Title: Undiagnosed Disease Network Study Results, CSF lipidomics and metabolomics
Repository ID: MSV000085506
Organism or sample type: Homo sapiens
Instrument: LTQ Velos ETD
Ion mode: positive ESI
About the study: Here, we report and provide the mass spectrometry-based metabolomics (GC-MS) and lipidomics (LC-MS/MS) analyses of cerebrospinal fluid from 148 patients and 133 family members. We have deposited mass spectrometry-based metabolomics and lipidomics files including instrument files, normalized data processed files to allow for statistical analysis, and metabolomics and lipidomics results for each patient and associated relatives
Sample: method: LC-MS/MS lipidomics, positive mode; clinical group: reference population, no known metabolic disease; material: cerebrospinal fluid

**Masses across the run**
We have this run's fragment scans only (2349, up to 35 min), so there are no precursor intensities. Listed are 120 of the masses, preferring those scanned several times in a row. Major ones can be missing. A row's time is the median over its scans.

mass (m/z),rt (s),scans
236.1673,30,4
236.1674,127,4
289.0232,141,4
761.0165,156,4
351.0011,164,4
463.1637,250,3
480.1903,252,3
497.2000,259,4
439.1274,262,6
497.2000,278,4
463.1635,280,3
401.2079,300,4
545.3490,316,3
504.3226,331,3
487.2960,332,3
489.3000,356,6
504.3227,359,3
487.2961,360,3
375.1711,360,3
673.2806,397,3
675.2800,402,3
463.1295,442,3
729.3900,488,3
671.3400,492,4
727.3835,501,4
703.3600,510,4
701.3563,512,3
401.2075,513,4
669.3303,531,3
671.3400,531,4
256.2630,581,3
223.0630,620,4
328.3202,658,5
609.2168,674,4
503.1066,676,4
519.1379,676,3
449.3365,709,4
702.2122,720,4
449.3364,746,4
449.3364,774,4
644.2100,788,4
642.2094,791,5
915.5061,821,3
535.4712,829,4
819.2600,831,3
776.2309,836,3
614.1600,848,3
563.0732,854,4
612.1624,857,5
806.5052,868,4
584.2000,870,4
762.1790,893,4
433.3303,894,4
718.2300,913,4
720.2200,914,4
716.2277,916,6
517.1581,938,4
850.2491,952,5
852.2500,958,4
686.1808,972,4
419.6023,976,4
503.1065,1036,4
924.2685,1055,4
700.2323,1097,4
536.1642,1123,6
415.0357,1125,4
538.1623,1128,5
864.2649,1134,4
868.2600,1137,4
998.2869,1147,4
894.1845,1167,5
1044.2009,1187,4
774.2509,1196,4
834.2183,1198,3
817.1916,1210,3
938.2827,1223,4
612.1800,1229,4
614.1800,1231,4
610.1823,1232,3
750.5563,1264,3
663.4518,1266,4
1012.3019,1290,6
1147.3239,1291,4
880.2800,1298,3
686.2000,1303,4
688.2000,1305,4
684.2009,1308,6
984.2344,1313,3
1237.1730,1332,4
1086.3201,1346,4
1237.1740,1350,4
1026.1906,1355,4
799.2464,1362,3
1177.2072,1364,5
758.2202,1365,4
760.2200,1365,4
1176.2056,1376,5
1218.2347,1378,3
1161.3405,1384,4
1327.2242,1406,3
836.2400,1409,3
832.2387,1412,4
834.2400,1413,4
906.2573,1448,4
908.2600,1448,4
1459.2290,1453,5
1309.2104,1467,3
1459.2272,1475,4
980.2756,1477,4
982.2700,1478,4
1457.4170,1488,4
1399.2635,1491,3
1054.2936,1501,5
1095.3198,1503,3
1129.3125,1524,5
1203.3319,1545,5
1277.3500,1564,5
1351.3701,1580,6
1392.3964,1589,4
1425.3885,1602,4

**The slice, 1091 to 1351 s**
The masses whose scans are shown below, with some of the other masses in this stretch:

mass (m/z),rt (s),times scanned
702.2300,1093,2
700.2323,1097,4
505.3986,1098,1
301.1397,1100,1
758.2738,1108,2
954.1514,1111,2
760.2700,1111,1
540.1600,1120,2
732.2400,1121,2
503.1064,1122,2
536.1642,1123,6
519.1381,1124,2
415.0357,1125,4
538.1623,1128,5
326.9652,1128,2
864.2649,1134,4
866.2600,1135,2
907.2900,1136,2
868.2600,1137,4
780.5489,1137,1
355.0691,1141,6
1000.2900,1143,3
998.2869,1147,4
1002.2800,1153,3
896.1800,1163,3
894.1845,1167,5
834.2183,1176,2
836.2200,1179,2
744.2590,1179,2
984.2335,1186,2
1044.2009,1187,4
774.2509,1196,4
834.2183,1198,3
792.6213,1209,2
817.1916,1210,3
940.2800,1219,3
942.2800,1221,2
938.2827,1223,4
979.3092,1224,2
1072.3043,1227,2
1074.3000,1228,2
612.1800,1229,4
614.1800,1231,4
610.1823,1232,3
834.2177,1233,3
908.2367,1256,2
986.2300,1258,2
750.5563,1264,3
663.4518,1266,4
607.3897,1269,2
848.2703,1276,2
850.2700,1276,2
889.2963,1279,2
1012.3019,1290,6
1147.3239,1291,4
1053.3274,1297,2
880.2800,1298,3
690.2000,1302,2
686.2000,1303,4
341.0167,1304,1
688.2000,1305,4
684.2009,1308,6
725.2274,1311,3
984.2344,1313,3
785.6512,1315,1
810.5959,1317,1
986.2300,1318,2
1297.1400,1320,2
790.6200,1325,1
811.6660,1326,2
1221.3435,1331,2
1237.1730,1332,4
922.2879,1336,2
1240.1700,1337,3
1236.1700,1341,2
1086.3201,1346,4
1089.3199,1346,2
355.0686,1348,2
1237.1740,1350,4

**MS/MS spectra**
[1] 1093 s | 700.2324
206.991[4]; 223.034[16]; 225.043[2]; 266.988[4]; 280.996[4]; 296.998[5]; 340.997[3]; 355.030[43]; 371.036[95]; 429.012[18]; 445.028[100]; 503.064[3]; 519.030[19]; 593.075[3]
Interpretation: Likely siloxane background ion. This scan alone may not settle the call. (p = 0.93)

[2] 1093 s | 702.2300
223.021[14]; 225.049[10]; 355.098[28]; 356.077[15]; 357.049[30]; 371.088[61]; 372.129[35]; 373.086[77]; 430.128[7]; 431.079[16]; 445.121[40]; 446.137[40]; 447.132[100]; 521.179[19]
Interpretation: Likely siloxane background ion. This scan alone may not settle the call. (p = 0.93)

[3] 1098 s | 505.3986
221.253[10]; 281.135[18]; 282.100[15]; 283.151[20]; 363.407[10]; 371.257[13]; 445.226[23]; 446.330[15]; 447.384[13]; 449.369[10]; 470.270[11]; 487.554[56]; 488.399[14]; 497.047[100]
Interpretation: Best ion formula, uncertain: C30H53N2O4+. This scan alone may not settle the call. Much of the strong signal is not assigned to this ion.

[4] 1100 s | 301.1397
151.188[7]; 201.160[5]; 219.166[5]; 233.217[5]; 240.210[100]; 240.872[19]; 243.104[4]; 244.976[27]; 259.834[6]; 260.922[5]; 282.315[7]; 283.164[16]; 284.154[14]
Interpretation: Composition C16H22NaO4+; not identified further. Another ion of the same compound would help confirm this.

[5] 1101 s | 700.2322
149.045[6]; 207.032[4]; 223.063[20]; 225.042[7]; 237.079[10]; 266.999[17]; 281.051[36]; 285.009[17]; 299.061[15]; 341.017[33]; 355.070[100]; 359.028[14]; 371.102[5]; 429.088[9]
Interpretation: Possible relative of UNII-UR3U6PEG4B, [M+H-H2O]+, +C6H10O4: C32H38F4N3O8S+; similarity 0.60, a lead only.

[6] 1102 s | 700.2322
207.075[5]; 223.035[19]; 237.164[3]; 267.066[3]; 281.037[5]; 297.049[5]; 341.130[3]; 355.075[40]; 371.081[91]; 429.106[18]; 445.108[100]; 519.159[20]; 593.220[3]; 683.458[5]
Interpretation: Likely siloxane background ion. This scan alone may not settle the call. (p = 0.93)

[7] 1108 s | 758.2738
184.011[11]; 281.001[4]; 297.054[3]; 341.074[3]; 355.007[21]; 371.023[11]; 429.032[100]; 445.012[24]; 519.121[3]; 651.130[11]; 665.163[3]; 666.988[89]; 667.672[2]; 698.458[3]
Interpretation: Likely siloxane background ion. This scan alone may not settle the call. (p = 0.93)

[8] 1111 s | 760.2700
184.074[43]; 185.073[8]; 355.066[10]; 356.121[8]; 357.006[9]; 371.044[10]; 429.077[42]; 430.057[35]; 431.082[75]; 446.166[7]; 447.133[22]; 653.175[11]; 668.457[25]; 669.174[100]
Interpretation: Likely siloxane background ion. This scan alone may not settle the call. (p = 0.93)

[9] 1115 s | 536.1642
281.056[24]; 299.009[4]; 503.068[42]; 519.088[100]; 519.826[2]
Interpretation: Likely siloxane background ion. This scan alone may not settle the call. (p = 0.93)

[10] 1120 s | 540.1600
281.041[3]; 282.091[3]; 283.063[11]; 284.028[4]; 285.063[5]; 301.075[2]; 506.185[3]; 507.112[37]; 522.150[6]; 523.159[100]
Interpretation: Ranked ion formulas (unconfirmed): C30H26N3O5S+ 0.09.

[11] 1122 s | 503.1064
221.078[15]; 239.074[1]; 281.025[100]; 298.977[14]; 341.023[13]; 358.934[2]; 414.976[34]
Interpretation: Likely siloxane background ion. This scan alone may not settle the call. (p = 0.93)

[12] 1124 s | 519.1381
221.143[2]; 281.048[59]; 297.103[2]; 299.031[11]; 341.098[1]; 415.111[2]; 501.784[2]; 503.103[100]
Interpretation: Likely siloxane background ion. This scan alone may not settle the call. (p = 0.93)

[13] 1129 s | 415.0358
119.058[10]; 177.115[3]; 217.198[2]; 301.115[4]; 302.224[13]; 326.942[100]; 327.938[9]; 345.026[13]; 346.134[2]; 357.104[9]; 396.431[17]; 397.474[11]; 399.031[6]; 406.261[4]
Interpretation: Likely inorganic or metal-containing ion. This scan alone may not settle the call. (p = 0.78)

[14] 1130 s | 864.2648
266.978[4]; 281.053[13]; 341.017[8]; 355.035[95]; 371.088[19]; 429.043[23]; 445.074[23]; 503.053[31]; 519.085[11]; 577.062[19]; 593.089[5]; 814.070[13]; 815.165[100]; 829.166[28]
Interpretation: Likely siloxane background ion. This scan alone may not settle the call. (p = 0.93)

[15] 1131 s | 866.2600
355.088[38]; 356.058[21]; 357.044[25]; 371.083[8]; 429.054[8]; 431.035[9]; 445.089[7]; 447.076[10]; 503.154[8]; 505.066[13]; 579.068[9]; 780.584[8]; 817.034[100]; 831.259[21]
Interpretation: Likely siloxane background ion. This scan alone may not settle the call. (p = 0.90)

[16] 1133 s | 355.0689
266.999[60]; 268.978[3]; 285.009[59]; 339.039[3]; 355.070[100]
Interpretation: Likely siloxane background ion. (p = 0.95)

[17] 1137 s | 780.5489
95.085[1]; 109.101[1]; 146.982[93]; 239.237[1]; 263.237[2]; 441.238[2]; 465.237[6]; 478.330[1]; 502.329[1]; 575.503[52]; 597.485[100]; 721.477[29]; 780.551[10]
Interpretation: Likely formula C42H80NO8P ([M+Na]+, ion C42H80NNaO8P+). (p = 0.83).
Annotated peaks:
- m/z 146.982 C2H5NaO4P+
- m/z 465.237 C23H39NaO6P+
- m/z 721.477 C39H71NaO8P+ loss of C3H9N
- m/z 780.551 C42H80NNaO8P+ precursor

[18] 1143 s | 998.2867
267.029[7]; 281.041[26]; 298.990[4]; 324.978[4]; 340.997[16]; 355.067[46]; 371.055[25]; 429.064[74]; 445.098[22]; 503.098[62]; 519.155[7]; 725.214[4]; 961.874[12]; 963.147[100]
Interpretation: Likely siloxane background ion. This scan alone may not settle the call. (p = 0.93)

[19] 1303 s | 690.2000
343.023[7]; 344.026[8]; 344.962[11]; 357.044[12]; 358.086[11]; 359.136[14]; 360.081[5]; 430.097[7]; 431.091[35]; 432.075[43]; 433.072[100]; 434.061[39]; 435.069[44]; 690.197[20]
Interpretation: Ranked ion formulas (unconfirmed): C25H41NO19P+ 0.16.

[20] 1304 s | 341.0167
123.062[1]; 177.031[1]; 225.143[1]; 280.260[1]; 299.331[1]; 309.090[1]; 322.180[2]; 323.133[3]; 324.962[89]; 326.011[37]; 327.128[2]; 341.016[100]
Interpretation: Likely inorganic or metal-containing ion. This scan alone may not settle the call. (p = 0.60)

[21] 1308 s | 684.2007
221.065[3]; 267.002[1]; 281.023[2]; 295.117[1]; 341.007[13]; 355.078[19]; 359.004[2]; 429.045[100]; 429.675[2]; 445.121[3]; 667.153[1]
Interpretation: Likely siloxane background ion. This scan alone may not settle the call. (p = 0.93)

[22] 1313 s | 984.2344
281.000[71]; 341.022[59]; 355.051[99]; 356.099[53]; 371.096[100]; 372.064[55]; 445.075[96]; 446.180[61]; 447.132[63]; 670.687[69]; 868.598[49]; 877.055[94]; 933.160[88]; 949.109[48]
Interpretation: Likely siloxane background ion. This scan alone may not settle the call. (p = 0.93)

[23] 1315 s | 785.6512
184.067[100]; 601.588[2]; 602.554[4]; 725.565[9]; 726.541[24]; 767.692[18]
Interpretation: Best ion formula, uncertain: C45H90N2O6P+. This scan alone may not settle the call. Much of the strong signal is not assigned to this ion.

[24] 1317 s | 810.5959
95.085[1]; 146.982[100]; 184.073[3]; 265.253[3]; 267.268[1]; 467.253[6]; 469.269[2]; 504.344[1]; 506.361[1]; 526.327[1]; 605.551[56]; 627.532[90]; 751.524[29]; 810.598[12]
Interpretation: Best ion formula, uncertain: C44H86NNaO8P+. This scan alone may not settle the call. (p = 0.87).
Annotated peaks:
- m/z 146.982 C2H5NaO4P+
- m/z 467.253 C23H41NaO6P+
- m/z 751.524 C41H77NaO8P+ loss of C3H9N
- m/z 810.598 C44H86NNaO8P+ precursor

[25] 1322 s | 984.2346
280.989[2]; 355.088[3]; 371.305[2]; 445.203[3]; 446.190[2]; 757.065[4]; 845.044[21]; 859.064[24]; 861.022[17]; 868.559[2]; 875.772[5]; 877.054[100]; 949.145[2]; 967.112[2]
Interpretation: Likely siloxane background ion. This scan alone may not settle the call. (p = 0.93)

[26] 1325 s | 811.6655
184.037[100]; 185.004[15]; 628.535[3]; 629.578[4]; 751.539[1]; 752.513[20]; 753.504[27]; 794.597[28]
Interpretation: Likely formula C47H91N2O6P ([M+H]+, ion C47H92N2O6P+). This scan alone may not settle the call. (p = 0.72).
Annotated peaks:
- m/z 184.037 C4H11NO5P+

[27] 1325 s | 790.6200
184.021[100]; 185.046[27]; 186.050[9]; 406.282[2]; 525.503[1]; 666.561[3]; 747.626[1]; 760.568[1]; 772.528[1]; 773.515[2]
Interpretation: Best ion formula, uncertain: C47H84NO8+.
Annotated peaks:
- m/z 185.046 C8H9O5+

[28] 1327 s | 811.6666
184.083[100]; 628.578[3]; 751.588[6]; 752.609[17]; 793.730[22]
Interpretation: Best ion formula, uncertain: C47H92N2O6P+. This scan alone may not settle the call.

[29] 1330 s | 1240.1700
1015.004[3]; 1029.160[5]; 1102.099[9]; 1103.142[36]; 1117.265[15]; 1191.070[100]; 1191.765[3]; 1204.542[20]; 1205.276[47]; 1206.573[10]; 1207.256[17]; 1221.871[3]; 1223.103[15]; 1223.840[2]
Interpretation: Best ion formula, uncertain: C76H152N4NaO6+. Another ion of the same compound would help confirm this. Much of the strong signal is not assigned to this ion.

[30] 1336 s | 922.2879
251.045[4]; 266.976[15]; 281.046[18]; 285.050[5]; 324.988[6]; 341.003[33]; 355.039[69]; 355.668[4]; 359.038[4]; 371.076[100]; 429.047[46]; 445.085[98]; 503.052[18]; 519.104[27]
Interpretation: Likely siloxane background ion. This scan alone may not settle the call. (p = 0.93)

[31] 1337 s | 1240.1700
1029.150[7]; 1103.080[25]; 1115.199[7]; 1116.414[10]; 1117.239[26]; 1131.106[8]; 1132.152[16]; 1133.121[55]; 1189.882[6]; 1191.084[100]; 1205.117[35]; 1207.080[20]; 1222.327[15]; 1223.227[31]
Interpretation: Best ion formula, uncertain: C76H152N4NaO6+. Another ion of the same compound would help confirm this.

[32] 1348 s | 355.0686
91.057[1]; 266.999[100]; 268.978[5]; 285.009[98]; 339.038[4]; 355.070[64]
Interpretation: Likely siloxane background ion. (p = 0.95)

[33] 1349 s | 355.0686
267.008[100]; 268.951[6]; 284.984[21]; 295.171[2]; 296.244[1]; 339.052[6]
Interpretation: Likely siloxane background ion. This scan alone may not settle the call. (p = 0.93)

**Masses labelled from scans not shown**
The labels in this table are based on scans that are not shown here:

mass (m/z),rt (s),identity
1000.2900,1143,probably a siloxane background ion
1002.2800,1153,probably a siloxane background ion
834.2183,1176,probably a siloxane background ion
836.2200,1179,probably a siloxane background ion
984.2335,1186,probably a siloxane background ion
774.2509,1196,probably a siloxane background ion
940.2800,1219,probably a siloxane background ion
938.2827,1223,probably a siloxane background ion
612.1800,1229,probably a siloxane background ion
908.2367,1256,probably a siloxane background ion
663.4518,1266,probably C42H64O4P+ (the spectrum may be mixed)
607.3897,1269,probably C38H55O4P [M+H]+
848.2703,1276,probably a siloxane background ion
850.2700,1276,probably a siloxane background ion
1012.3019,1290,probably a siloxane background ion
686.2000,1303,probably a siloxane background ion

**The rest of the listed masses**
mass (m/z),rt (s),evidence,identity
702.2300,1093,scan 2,probably a siloxane background ion
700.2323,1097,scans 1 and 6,probably a siloxane background ion
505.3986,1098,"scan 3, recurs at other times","tentatively C30H53N2O4+ (the spectrum may be mixed) (perhaps background, or a peak's tail)"
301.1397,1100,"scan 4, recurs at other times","probably C16H22NaO4+ (perhaps background, or a peak's tail)"
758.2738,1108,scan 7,probably a siloxane background ion
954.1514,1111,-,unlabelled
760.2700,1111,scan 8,probably a siloxane background ion
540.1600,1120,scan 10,unlabelled
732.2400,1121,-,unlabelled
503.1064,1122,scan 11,probably a siloxane background ion
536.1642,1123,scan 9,probably a siloxane background ion
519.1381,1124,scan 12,probably a siloxane background ion
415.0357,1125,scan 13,probably an inorganic or metal-containing ion
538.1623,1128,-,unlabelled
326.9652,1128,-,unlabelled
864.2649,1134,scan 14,probably a siloxane background ion
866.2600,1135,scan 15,probably a siloxane background ion
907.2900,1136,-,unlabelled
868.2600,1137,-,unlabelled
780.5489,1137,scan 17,probably C42H80NO8P [M+Na]+
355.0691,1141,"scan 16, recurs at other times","probably a siloxane background ion (perhaps background, or a peak's tail)"
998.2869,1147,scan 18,probably a siloxane background ion
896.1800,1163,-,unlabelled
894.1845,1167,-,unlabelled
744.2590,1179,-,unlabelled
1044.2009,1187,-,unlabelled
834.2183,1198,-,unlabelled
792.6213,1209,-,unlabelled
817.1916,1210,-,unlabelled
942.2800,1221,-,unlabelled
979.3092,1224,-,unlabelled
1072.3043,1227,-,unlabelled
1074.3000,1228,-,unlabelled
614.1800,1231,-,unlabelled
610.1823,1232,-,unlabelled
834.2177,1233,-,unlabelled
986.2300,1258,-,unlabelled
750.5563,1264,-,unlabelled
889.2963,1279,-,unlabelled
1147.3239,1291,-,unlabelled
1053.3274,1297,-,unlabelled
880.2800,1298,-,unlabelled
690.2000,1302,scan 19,unlabelled
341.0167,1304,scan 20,probably an inorganic or metal-containing ion
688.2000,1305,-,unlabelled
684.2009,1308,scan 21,probably a siloxane background ion
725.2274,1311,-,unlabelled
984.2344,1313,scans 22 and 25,probably a siloxane background ion
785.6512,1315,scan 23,tentatively C45H90N2O6P+ (the spectrum may be mixed)
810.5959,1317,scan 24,tentatively C44H86NNaO8P+
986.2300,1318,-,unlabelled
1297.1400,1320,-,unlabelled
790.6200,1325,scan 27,tentatively C47H84NO8+
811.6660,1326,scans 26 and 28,probably C47H91N2O6P [M+H]+
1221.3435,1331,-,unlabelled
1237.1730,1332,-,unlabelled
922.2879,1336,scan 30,probably a siloxane background ion
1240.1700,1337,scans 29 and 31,tentatively C76H152N4NaO6+ (the spectrum may be mixed)
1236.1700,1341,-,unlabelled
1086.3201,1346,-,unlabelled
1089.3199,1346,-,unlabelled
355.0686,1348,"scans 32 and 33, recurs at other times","probably a siloxane background ion (perhaps background, or a peak's tail)"
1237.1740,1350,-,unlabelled